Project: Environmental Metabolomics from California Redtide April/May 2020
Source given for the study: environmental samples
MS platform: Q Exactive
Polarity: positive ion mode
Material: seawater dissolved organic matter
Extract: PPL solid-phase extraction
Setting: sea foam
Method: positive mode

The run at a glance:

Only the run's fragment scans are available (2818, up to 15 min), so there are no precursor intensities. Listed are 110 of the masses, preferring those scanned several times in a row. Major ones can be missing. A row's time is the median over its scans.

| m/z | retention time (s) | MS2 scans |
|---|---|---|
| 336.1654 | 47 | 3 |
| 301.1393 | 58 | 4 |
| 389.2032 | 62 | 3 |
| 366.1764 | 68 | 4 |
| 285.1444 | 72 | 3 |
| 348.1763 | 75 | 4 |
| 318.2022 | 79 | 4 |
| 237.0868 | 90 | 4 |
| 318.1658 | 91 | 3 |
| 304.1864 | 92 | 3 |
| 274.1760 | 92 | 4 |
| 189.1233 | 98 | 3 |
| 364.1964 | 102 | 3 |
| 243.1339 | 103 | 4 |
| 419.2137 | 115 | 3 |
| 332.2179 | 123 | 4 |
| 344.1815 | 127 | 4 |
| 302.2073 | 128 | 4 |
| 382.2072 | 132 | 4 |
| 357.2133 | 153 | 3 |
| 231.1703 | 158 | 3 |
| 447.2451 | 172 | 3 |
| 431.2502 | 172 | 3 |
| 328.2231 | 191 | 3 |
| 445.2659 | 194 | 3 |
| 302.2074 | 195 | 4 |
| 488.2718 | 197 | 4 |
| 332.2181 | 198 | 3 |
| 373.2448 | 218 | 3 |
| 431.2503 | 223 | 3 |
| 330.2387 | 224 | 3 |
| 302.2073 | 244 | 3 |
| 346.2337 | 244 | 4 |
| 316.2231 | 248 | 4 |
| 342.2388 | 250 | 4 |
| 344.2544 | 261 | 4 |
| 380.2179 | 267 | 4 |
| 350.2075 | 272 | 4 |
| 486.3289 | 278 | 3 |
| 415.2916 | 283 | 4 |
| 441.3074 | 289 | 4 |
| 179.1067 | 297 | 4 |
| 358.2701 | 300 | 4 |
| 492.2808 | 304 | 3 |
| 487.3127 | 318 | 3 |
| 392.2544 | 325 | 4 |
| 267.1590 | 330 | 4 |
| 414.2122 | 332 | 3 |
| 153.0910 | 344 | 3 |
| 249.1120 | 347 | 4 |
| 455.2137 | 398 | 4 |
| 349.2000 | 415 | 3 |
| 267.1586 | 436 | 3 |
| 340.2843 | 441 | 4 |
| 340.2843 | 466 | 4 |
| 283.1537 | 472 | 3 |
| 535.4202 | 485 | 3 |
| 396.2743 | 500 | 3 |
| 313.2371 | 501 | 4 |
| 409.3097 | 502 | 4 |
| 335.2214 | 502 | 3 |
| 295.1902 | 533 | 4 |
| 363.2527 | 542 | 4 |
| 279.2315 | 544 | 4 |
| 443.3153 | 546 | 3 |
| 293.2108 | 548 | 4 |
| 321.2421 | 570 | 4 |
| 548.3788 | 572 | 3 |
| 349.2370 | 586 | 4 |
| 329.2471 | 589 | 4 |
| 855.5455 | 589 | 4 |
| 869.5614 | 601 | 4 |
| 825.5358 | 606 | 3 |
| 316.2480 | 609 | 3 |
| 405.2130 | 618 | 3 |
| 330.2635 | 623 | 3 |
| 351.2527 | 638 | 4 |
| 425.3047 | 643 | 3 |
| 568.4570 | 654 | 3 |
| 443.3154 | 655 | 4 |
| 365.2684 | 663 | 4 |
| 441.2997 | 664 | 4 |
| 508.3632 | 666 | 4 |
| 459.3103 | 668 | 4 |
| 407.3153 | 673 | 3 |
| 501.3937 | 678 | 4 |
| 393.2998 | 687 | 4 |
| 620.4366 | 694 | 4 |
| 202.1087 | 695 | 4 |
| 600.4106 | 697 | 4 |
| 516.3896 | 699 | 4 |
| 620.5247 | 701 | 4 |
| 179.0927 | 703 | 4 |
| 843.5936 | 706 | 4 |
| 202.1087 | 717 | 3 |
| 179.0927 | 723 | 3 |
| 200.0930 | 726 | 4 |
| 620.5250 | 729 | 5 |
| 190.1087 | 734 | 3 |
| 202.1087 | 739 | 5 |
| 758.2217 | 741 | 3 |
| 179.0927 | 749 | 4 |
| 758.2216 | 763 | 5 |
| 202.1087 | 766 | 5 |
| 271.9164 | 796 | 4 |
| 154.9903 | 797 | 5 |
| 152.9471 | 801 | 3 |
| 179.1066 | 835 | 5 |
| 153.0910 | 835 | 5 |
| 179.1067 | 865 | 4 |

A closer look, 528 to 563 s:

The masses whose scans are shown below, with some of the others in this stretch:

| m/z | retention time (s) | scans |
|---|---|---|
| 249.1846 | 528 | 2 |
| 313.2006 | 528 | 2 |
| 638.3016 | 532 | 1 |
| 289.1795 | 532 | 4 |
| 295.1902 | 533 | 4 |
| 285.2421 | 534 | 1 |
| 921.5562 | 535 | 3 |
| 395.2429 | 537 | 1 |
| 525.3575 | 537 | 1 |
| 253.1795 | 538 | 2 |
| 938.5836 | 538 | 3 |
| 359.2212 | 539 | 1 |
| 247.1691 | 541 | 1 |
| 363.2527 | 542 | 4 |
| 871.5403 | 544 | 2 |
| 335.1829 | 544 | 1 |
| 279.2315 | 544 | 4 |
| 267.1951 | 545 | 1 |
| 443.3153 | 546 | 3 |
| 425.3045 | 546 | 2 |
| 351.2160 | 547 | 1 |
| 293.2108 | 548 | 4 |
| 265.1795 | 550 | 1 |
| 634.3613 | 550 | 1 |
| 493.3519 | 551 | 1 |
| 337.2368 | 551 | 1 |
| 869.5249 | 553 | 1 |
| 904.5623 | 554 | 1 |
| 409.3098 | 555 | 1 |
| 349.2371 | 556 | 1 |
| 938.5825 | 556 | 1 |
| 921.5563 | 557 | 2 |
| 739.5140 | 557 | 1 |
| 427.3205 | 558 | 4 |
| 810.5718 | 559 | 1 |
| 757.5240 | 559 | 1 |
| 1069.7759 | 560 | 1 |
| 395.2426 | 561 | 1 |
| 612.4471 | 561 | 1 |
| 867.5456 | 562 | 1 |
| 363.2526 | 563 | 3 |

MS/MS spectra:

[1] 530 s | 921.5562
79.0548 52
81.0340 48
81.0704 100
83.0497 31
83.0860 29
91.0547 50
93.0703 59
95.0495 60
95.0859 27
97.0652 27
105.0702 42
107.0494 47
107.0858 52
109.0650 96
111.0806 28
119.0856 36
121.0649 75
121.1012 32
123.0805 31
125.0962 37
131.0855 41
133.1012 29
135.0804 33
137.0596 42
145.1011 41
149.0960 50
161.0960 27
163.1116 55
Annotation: Best ion formula, uncertain: C50H81O15+. Estimated probability 0.55.
Fragment ions:
79.0548: C6H7+
81.0340: C5H5O+
81.0704: C6H9+
83.0497: C5H7O+
83.0860: C6H11+
91.0547: C7H7+
93.0703: C7H9+
95.0495: C6H7O+
95.0859: C7H11+
97.0652: C6H9O+
105.0702: C8H9+
107.0494: C7H7O+
107.0858: C8H11+
109.0650: C7H9O+
111.0806: C7H11O+
119.0856: C9H11+
121.0649: C8H9O+
125.0962: C8H13O+
135.0804: C9H11O+
137.0596: C8H9O2+
149.0960: C10H13O+
161.0960: C11H13O+
163.1116: C11H15O+

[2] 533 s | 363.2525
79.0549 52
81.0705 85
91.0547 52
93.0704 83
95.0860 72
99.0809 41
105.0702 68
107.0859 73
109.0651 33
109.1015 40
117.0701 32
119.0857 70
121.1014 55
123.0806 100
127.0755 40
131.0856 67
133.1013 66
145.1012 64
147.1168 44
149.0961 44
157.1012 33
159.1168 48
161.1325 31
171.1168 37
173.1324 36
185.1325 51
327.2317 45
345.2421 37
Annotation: Level 3: related to the [M+H]+ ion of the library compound, CC1=CC(=O)C(=O)C(C)CC(CO)C(C)CC2C=C(C)C2CC1, with +C2H4O (+44.0262 Da). Formula C22H34O4, [M+H]+. The scaffold is a hypothesis.
Fragment ions:
79.0549: C6H7+
81.0705: C6H9+
91.0547: C7H7+
93.0704: C7H9+
95.0860: C7H11+
99.0809: C6H11O+
105.0702: C8H9+
107.0859: C8H11+
109.0651: C7H9O+
109.1015: C8H13+
117.0701: C9H9+
119.0857: C9H11+
147.1168: C11H15+
149.0961: C10H13O+
157.1012: C12H13+
159.1168: C12H15+
161.1325: C12H17+
171.1168: C13H15+ loss of C9H20O4
173.1324: C13H17+ loss of C9H18O4
185.1325: C14H17+ loss of C8H18O4

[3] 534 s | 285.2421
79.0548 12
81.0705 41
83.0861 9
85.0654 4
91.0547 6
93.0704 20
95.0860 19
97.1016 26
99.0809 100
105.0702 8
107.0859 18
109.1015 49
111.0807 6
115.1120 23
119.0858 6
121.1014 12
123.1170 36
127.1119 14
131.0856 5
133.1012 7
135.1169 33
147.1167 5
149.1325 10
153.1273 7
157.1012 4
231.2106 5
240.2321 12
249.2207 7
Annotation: Likely formula C17H32O3 ([M+H]+, ion C17H33O3+). Estimated probability 0.85.
Fragment ions:
79.0548: C6H7+
81.0705: C6H9+
83.0861: C6H11+
85.0654: C5H9O+
91.0547: C7H7+
93.0704: C7H9+
95.0860: C7H11+ loss of C10H22O3
97.1016: C7H13+ loss of C10H20O3
99.0809: C6H11O+ loss of C11H22O2
105.0702: C8H9+
107.0859: C8H11+
109.1015: C8H13+ loss of C9H20O3
111.0807: C7H11O+ loss of C10H22O2
115.1120: C7H15O+ loss of C10H18O2
119.0858: C9H11+
123.1170: C9H15+ loss of C8H18O3
127.1119: C8H15O+ loss of C9H18O2
135.1169: C10H15+
147.1167: C11H15+
149.1325: C11H17+
153.1273: C10H17O+ loss of C7H16O2
231.2106: C17H27+ loss of 3 H2O
249.2207: C17H29O+ loss of 2 H2O

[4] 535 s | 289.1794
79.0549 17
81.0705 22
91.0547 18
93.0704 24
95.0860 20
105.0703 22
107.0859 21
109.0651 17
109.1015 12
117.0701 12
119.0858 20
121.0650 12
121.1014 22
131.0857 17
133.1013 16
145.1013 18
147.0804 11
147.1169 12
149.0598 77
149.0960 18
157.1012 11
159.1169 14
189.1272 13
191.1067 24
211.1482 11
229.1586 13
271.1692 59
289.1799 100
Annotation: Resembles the [M+H-H2O]+ spectrum of FA 18:4+1O (CCC=CCC1C(=O)C=CC1CCCCCCCC(=O)O, m/z 275.2006); the precursor differs by +O -H2. That gives C18H25O3+. The formula is firmer than the structure.
Fragment ions:
79.0549: C6H7+
81.0705: C6H9+
91.0547: C7H7+ loss of C11H18O3
93.0704: C7H9+ loss of C11H16O3
95.0860: C7H11+ loss of C11H14O3
105.0703: C8H9+ loss of C10H16O3
107.0859: C8H11+ loss of C10H14O3
109.0651: C7H9O+ loss of C11H16O2
109.1015: C8H13+ loss of C10H12O3
117.0701: C9H9+ loss of C9H16O3
119.0858: C9H11+ loss of C9H14O3
121.0650: C8H9O+ loss of C10H16O2
147.0804: C10H11O+ loss of C8H14O2
147.1169: C11H15+ loss of C7H10O3
149.0598: C9H9O2+ loss of C9H16O
149.0960: C10H13O+ loss of C8H12O2
157.1012: C12H13+ loss of C6H12O3
159.1169: C12H15+ loss of C6H10O3
271.1692: C18H23O2+ loss of H2O
289.1799: precursor

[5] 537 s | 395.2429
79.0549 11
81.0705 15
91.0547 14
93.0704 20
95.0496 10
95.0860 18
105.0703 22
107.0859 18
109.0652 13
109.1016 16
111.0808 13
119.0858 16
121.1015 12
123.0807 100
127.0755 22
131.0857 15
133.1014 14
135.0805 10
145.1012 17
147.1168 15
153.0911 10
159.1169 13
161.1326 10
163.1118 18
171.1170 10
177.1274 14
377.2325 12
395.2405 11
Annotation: Likely formula C22H34O6 ([M+H]+, ion C22H35O6+). Estimated probability 0.85.
Fragment ions:
79.0549: C6H7+
81.0705: C6H9+
91.0547: C7H7+
93.0704: C7H9+
95.0496: C6H7O+
95.0860: C7H11+
105.0703: C8H9+
107.0859: C8H11+
109.0652: C7H9O+
109.1016: C8H13+
111.0808: C7H11O+
119.0858: C9H11+
127.0755: C7H11O2+
135.0805: C9H11O+
147.1168: C11H15+
153.0911: C9H13O2+
159.1169: C12H15+
161.1326: C12H17+
163.1118: C11H15O+
171.1170: C13H15+
177.1274: C12H17O+
377.2325: C22H33O5+ loss of H2O
395.2405: precursor

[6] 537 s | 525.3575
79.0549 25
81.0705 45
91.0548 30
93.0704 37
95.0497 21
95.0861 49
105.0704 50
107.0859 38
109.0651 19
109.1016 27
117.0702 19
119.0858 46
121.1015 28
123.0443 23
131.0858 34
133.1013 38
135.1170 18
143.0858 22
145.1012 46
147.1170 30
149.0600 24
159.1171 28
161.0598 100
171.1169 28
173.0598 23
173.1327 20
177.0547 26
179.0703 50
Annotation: Best ion formula, uncertain: C33H49O5+. Estimated probability 0.61.
Fragment ions:
79.0549: C6H7+
81.0705: C6H9+
91.0548: C7H7+
93.0704: C7H9+
95.0497: C6H7O+
95.0861: C7H11+
105.0704: C8H9+
107.0859: C8H11+
109.0651: C7H9O+
109.1016: C8H13+
117.0702: C9H9+
119.0858: C9H11+
123.0443: C7H7O2+
135.1170: C10H15+
143.0858: C11H11+
147.1170: C11H15+
149.0600: C9H9O2+
159.1171: C12H15+
161.0598: C10H9O2+
171.1169: C13H15+
173.0598: C11H9O2+
173.1327: C13H17+
177.0547: C10H9O3+
179.0703: C10H11O3+

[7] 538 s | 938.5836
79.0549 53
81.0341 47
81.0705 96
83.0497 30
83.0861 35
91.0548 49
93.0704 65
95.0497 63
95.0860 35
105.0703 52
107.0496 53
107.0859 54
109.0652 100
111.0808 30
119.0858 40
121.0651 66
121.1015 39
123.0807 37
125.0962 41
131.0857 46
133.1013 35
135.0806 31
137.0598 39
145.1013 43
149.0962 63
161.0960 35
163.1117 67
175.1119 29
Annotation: Likely formula C50H80O15 ([M+NH4]+, ion C50H84NO15+). Estimated probability 0.82.
Fragment ions:
79.0549: C6H7+
81.0341: C5H5O+
81.0705: C6H9+
83.0497: C5H7O+
83.0861: C6H11+
91.0548: C7H7+
93.0704: C7H9+
95.0497: C6H7O+
95.0860: C7H11+
105.0703: C8H9+
107.0496: C7H7O+
107.0859: C8H11+
109.0652: C7H9O+
111.0808: C7H11O+
119.0858: C9H11+
121.0651: C8H9O+
125.0962: C8H13O+
135.0806: C9H11O+
137.0598: C8H9O2+
149.0962: C10H13O+
161.0960: C11H13O+
163.1117: C11H15O+
175.1119: C12H15O+

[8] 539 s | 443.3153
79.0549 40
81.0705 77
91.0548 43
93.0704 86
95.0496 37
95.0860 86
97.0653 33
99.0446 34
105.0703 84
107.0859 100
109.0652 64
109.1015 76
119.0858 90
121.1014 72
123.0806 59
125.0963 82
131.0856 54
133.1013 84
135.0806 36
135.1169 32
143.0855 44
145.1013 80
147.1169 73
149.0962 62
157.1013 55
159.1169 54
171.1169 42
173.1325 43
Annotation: Composition C28H43O4+; not identified further. Estimated probability 1.00.
Fragment ions:
79.0549: C6H7+
81.0705: C6H9+
91.0548: C7H7+
93.0704: C7H9+
95.0496: C6H7O+
95.0860: C7H11+
97.0653: C6H9O+
99.0446: C5H7O2+
105.0703: C8H9+
107.0859: C8H11+
109.0652: C7H9O+
109.1015: C8H13+
119.0858: C9H11+
125.0963: C8H13O+
135.0806: C9H11O+
135.1169: C10H15+
143.0855: C11H11+
147.1169: C11H15+
149.0962: C10H13O+
157.1013: C12H13+
159.1169: C12H15+
171.1169: C13H15+
173.1325: C13H17+

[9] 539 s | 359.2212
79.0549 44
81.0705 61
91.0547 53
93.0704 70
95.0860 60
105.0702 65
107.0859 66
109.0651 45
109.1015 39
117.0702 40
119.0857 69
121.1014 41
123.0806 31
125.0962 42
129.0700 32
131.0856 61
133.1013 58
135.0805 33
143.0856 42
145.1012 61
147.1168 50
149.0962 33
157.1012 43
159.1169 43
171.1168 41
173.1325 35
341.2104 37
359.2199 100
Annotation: [M+H]+ of C22H30O4. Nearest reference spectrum Canrenoic acid, CC12CCC(=O)C=C1C=CC1C2CCC2(C)C1CCC2(O)CCC(=O)O; the fit is partial, so an isomer is as likely. (Steroids and steroid derivatives).
Fragment ions:
79.0549: C6H7+
81.0705: C6H9+
91.0547: C7H7+
93.0704: C7H9+
95.0860: C7H11+
105.0702: C8H9+
107.0859: C8H11+
109.0651: C7H9O+
117.0702: C9H9+
119.0857: C9H11+
129.0700: C10H9+
135.0805: C9H11O+
143.0856: C11H11+
147.1168: C11H15+
149.0962: C10H13O+
157.1012: C12H13+
159.1169: C12H15+
171.1168: C13H15+ loss of C9H16O4
359.2199: precursor

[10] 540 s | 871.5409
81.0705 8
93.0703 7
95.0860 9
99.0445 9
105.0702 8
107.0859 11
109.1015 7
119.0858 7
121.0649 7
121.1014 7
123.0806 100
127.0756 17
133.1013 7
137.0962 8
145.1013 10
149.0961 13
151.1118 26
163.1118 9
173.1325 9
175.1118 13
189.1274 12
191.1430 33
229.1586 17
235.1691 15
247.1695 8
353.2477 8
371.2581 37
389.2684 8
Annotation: Low-mass fragments fit 173.1325 C13H17+, 163.1118 C11H15O+, 151.1118 C10H15O+, 149.0961 C10H13O+, 137.0962 C9H13O+, 127.0756 C7H11O2+, 121.0649 C8H9O+, 119.0858 C9H11+, 109.1015 C8H13+, 107.0859 C8H11+, 105.0702 C8H9+, 99.0445 C5H7O2+, 95.0860 C7H11+, 93.0703 C7H9+, 81.0705 C6H9+.

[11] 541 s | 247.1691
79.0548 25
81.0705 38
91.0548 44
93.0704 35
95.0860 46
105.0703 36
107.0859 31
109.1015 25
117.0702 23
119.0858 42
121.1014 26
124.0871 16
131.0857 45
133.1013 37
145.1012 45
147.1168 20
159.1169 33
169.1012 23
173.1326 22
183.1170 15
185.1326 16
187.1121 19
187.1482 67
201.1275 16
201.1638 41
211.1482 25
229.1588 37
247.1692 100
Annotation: Composition C16H23O2+; not identified further. Estimated probability 1.00.
Fragment ions:
79.0548: C6H7+ loss of C10H16O2
81.0705: C6H9+ loss of C10H14O2
91.0548: C7H7+ loss of C9H16O2
93.0704: C7H9+ loss of C9H14O2
95.0860: C7H11+ loss of C9H12O2
105.0703: C8H9+ loss of C8H14O2
107.0859: C8H11+ loss of C8H12O2
109.1015: C8H13+ loss of C8H10O2
117.0702: C9H9+ loss of C7H14O2
119.0858: C9H11+ loss of C7H12O2
147.1168: C11H15+ loss of C5H8O2
159.1169: C12H15+ loss of C4H8O2
169.1012: C13H13+
173.1326: C13H17+ loss of C3H6O2
183.1170: C14H15+
185.1326: C14H17+ loss of C2H6O2
187.1121: C13H15O+ loss of C3H8O
187.1482: C14H19+ loss of C2H4O2
201.1275: C14H17O+ loss of C2H6O
201.1638: C15H21+ loss of CH2O2
211.1482: C16H19+ loss of 2 H2O
229.1588: C16H21O+ loss of H2O
247.1692: precursor

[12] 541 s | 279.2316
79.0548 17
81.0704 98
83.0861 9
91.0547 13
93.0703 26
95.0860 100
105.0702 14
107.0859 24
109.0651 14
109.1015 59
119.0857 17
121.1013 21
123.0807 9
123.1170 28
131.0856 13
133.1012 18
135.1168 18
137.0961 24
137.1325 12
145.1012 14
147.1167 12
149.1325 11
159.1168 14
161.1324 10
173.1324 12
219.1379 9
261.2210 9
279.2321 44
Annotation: Probably FA 18:3, C18H30O2, as [M+H]+. Estimated probability 0.81.
Fragment ions:
79.0548: C6H7+
81.0704: C6H9+ loss of C12H22O2
83.0861: C6H11+ loss of C12H20O2
91.0547: C7H7+ loss of C11H24O2
93.0703: C7H9+ loss of C11H22O2
95.0860: C7H11+ loss of C11H20O2
105.0702: C8H9+ loss of C10H22O2
107.0859: C8H11+ loss of C10H20O2
109.0651: C7H9O+ loss of C11H22O
109.1015: C8H13+ loss of C10H18O2
119.0857: C9H11+ loss of C9H20O2
123.1170: C9H15+ loss of C9H16O2
135.1168: C10H15+ loss of C8H16O2
137.0961: C9H13O+ loss of C9H18O
137.1325: C10H17+ loss of C8H14O2
147.1167: C11H15+ loss of C7H16O2
149.1325: C11H17+ loss of C7H14O2
161.1324: C12H17+ loss of C6H14O2
261.2210: C18H29O+ loss of H2O
279.2321: precursor

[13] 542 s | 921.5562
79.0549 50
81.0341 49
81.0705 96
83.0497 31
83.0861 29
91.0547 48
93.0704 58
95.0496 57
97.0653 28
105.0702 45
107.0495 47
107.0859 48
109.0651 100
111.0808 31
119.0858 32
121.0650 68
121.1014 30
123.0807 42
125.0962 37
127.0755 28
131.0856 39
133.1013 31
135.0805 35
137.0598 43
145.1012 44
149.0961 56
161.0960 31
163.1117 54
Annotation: Appears at about the same time as scan 7, and together they fit one molecule, C50H80O15, as [M+NH4]+ there and [M+H]+ here. So this ion is probably C50H81O15+.
Fragment ions:
79.0549: C6H7+
81.0341: C5H5O+
81.0705: C6H9+
83.0497: C5H7O+
83.0861: C6H11+
91.0547: C7H7+
93.0704: C7H9+
95.0496: C6H7O+
97.0653: C6H9O+
105.0702: C8H9+
107.0495: C7H7O+
107.0859: C8H11+
109.0651: C7H9O+
111.0808: C7H11O+
119.0858: C9H11+
121.0650: C8H9O+
125.0962: C8H13O+
127.0755: C7H11O2+
135.0805: C9H11O+
137.0598: C8H9O2+
149.0961: C10H13O+
161.0960: C11H13O+
163.1117: C11H15O+

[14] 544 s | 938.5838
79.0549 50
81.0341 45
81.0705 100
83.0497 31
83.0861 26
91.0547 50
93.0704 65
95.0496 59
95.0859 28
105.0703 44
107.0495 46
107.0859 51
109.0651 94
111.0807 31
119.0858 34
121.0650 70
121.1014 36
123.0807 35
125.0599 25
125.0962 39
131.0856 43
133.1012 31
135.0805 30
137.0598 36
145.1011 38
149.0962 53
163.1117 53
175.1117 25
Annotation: Likely formula C50H80O15 ([M+NH4]+, ion C50H84NO15+). Estimated probability 0.82.
Fragment ions:
79.0549: C6H7+
81.0341: C5H5O+
81.0705: C6H9+
83.0497: C5H7O+
83.0861: C6H11+
91.0547: C7H7+
93.0704: C7H9+
95.0496: C6H7O+
95.0859: C7H11+
105.0703: C8H9+
107.0495: C7H7O+
107.0859: C8H11+
109.0651: C7H9O+
111.0807: C7H11O+
119.0858: C9H11+
121.0650: C8H9O+
125.0599: C7H9O2+
125.0962: C8H13O+
135.0805: C9H11O+
137.0598: C8H9O2+
149.0962: C10H13O+
163.1117: C11H15O+
175.1117: C12H15O+

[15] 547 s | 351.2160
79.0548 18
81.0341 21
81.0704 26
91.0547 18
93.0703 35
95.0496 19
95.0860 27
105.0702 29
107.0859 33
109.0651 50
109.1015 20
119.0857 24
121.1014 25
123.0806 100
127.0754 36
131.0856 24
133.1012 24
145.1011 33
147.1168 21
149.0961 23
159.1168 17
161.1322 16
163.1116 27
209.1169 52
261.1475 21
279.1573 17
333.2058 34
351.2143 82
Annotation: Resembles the [M+H-2H2O]+ spectrum of FA 18:2;O3 (m/z 293.2111); the precursor differs by +C2H2O2. Ion formula C20H31O5+. Treat the relationship as a lead only.
Fragment ions:
79.0548: C6H7+
81.0704: C6H9+
91.0547: C7H7+
93.0703: C7H9+
95.0496: C6H7O+
95.0860: C7H11+
105.0702: C8H9+
107.0859: C8H11+
109.0651: C7H9O+
109.1015: C8H13+
119.0857: C9H11+
127.0754: C7H11O2+
147.1168: C11H15+
149.0961: C10H13O+
159.1168: C12H15+ loss of C8H16O5
161.1322: C12H17+ loss of C8H14O5
163.1116: C11H15O+ loss of C9H16O4
209.1169: C12H17O3+ loss of C8H14O2
333.2058: C20H29O4+ loss of H2O
351.2143: precursor

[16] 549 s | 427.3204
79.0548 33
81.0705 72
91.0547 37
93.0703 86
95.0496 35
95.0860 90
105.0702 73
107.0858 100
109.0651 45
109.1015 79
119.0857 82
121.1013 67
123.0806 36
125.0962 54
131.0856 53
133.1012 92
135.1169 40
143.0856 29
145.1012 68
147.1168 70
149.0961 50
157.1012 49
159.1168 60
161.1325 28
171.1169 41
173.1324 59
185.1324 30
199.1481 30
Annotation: Composition C28H43O3+; not identified further. Estimated probability 1.00.
Fragment ions:
79.0548: C6H7+
81.0705: C6H9+
91.0547: C7H7+
93.0703: C7H9+
95.0496: C6H7O+
95.0860: C7H11+
105.0702: C8H9+
107.0858: C8H11+
109.0651: C7H9O+
109.1015: C8H13+
119.0857: C9H11+
125.0962: C8H13O+
135.1169: C10H15+
143.0856: C11H11+
147.1168: C11H15+
149.0961: C10H13O+
157.1012: C12H13+
159.1168: C12H15+
161.1325: C12H17+
171.1169: C13H15+
173.1324: C13H17+
185.1324: C14H17+
199.1481: C15H19+

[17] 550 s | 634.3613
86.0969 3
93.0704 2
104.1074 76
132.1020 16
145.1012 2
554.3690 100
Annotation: Low-mass fragments fit 132.1020 C6H14NO2+, 104.1074 C5H14NO+.

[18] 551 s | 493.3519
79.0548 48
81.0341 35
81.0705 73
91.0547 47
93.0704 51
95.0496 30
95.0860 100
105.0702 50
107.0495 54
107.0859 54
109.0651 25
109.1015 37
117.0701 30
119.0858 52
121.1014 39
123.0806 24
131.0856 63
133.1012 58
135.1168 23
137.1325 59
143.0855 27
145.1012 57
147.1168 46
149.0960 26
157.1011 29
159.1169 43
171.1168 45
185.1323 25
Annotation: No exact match. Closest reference: Ergosta-7,24(28)-dien-6-one, 2,3,14,20,22-pentahydroxy-, (2beta,3beta,5beta,22R)-, C=C(CC(O)C(C)(O)C1CCC2(O)C3=CC(=O)C4CC(O)C(O)CC4(C)C3CCC12C)C(C)C ([M+H]+ 477.3211), shifted by +16.0313 (+CH4). So [M+H]+ of C29H48O6. The link is tentative.
Fragment ions:
79.0548: C6H7+
81.0705: C6H9+
91.0547: C7H7+
93.0704: C7H9+
95.0496: C6H7O+
95.0860: C7H11+
105.0702: C8H9+
107.0859: C8H11+
109.0651: C7H9O+
109.1015: C8H13+
117.0701: C9H9+
119.0858: C9H11+
135.1168: C10H15+
137.1325: C10H17+
143.0855: C11H11+
147.1168: C11H15+
157.1011: C12H13+
159.1169: C12H15+
171.1168: C13H15+
185.1323: C14H17+

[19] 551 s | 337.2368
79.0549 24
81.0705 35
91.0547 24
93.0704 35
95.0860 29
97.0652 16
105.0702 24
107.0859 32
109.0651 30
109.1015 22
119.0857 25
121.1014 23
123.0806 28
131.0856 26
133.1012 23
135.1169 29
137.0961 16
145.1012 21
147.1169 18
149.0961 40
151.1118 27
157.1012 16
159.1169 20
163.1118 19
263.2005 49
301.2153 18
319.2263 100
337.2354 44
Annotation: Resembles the [M+H-2H2O]+ spectrum of FA 18:2;O3 (m/z 293.2111); the precursor differs by +C2H4O. Ion formula C20H33O4+. The scaffold is a hypothesis.
Fragment ions:
79.0549: C6H7+
81.0705: C6H9+
91.0547: C7H7+
93.0704: C7H9+
95.0860: C7H11+
97.0652: C6H9O+
105.0702: C8H9+
107.0859: C8H11+
109.0651: C7H9O+
109.1015: C8H13+
119.0857: C9H11+
135.1169: C10H15+
137.0961: C9H13O+
147.1169: C11H15+ loss of C9H18O4
149.0961: C10H13O+ loss of C10H20O3
151.1118: C10H15O+ loss of C10H18O3
159.1169: C12H15+ loss of C8H18O4
163.1118: C11H15O+ loss of C9H18O3
319.2263: C20H31O3+ loss of H2O
337.2354: precursor

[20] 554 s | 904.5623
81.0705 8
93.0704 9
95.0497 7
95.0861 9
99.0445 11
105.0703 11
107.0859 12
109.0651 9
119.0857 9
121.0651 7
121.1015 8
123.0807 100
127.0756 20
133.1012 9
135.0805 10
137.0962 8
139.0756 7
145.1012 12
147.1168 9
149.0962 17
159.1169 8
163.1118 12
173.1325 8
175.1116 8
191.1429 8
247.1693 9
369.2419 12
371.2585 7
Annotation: Likely formula C46H78O16 ([M+NH4]+, ion C46H82NO16+). Estimated probability 0.94.
Fragment ions:
81.0705: C6H9+
93.0704: C7H9+
95.0497: C6H7O+
95.0861: C7H11+
99.0445: C5H7O2+
105.0703: C8H9+
107.0859: C8H11+
109.0651: C7H9O+
119.0857: C9H11+
121.0651: C8H9O+
127.0756: C7H11O2+
135.0805: C9H11O+
137.0962: C9H13O+
139.0756: C8H11O2+
147.1168: C11H15+
149.0962: C10H13O+
159.1169: C12H15+
163.1118: C11H15O+
173.1325: C13H17+
175.1116: C12H15O+
191.1429: C13H19O+
247.1693: C16H23O2+
369.2419: C24H33O3+
371.2585: C24H35O3+

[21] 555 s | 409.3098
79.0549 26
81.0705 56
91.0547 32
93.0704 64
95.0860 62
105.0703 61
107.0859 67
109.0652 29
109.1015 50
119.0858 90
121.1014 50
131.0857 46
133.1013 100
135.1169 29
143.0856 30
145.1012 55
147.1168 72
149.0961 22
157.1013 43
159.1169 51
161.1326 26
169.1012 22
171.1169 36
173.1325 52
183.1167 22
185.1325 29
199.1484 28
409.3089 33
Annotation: Composition C28H41O2+; not identified further. Estimated probability 0.99.
Fragment ions:
79.0549: C6H7+
81.0705: C6H9+
91.0547: C7H7+
93.0704: C7H9+
95.0860: C7H11+
105.0703: C8H9+
107.0859: C8H11+
109.0652: C7H9O+
109.1015: C8H13+
119.0858: C9H11+
135.1169: C10H15+
143.0856: C11H11+
147.1168: C11H15+
149.0961: C10H13O+
157.1013: C12H13+
159.1169: C12H15+
161.1326: C12H17+
169.1012: C13H13+
171.1169: C13H15+
173.1325: C13H17+
183.1167: C14H15+
185.1325: C14H17+
199.1484: C15H19+
409.3089: precursor

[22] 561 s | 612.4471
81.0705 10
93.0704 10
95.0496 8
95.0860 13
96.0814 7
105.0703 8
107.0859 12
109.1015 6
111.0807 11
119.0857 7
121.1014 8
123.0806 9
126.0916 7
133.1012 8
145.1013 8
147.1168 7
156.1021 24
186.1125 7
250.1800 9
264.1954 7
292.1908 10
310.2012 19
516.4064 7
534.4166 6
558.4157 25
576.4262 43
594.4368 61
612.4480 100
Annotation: Composition C34H62NO8+; not identified further. Estimated probability 0.99.
Fragment ions:
81.0705: C6H9+
93.0704: C7H9+
95.0496: C6H7O+
95.0860: C7H11+
96.0814: C6H10N+
105.0703: C8H9+
107.0859: C8H11+
109.1015: C8H13+
111.0807: C7H11O+
119.0857: C9H11+
126.0916: C7H12NO+
147.1168: C11H15+
156.1021: C8H14NO2+
186.1125: C9H16NO3+
250.1800: C15H24NO2+
264.1954: C16H26NO2+
292.1908: C17H26NO3+
310.2012: C17H28NO4+
516.4064: C32H54NO4+
534.4166: C32H56NO5+ loss of C2H6O3
558.4157: C34H56NO5+ loss of 3 H2O
576.4262: C34H58NO6+ loss of 2 H2O
594.4368: C34H60NO7+ loss of H2O
612.4480: precursor

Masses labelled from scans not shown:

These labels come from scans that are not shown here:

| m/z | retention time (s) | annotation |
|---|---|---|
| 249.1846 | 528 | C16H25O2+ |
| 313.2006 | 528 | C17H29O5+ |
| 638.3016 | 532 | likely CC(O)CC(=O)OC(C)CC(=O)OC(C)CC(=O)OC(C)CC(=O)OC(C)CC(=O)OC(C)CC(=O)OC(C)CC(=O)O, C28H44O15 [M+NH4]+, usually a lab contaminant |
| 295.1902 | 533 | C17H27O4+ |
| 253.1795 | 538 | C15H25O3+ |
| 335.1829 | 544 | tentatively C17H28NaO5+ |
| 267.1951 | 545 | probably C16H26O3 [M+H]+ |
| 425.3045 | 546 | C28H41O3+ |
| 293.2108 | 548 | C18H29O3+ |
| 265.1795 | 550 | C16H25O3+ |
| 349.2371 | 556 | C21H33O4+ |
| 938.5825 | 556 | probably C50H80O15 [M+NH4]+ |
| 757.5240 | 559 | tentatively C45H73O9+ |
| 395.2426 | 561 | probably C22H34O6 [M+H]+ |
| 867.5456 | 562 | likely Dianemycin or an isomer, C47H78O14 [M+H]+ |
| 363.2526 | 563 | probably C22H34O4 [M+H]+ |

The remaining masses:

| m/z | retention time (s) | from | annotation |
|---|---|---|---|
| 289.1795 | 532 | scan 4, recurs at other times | C18H25O3+ (perhaps background, or a peak's tail) |
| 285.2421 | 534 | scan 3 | probably C17H32O3 [M+H]+ |
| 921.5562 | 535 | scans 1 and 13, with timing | probably [M+H]+ of the molecule that gives 938.5836 (C50H80O15) |
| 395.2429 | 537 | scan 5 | probably C22H34O6 [M+H]+ |
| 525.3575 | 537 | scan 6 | tentatively C33H49O5+ |
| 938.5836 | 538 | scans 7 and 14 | probably C50H80O15 [M+NH4]+ |
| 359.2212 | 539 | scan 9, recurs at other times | tentatively Canrenoic acid or an isomer, C22H30O4 [M+H]+ (perhaps background, or a peak's tail) |
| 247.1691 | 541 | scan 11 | C16H23O2+ |
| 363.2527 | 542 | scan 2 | probably C22H34O4 [M+H]+ |
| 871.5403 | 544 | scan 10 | not assigned |
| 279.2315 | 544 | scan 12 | likely FA 18:3, C18H30O2 [M+H]+ |
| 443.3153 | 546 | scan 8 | C28H43O4+ |
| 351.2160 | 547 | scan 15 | C20H31O5+ |
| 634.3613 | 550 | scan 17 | not assigned |
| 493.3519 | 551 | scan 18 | probably C29H48O6 [M+H]+ |
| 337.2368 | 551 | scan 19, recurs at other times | C20H33O4+ (perhaps background, or a peak's tail) |
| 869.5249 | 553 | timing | probably [M+H-H2O]+ of the molecule that gives 904.5623 (C46H78O16) |
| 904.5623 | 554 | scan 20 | probably C46H78O16 [M+NH4]+ |
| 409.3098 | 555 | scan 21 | C28H41O2+ |
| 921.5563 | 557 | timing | probably [M+H]+ of the molecule that gives 938.5825 (C50H80O15) |
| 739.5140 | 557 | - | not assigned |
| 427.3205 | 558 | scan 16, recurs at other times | C28H43O3+ (perhaps background, or a peak's tail) |
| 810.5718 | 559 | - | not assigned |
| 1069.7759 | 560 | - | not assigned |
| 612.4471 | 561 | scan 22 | C34H62NO8+ |

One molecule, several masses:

- At 538 s, 2 masses probably come from one molecule, C50H80O15: 938.5836 [M+NH4]+ and 921.5562 [M+H]+.
- At 554 s, 2 masses probably come from one molecule, C46H78O16: 904.5623 [M+NH4]+ and 869.5249 [M+H-H2O]+.
- At 556 s, 2 masses probably come from one molecule, C50H80O15: 938.5825 [M+NH4]+ and 921.5563 [M+H]+.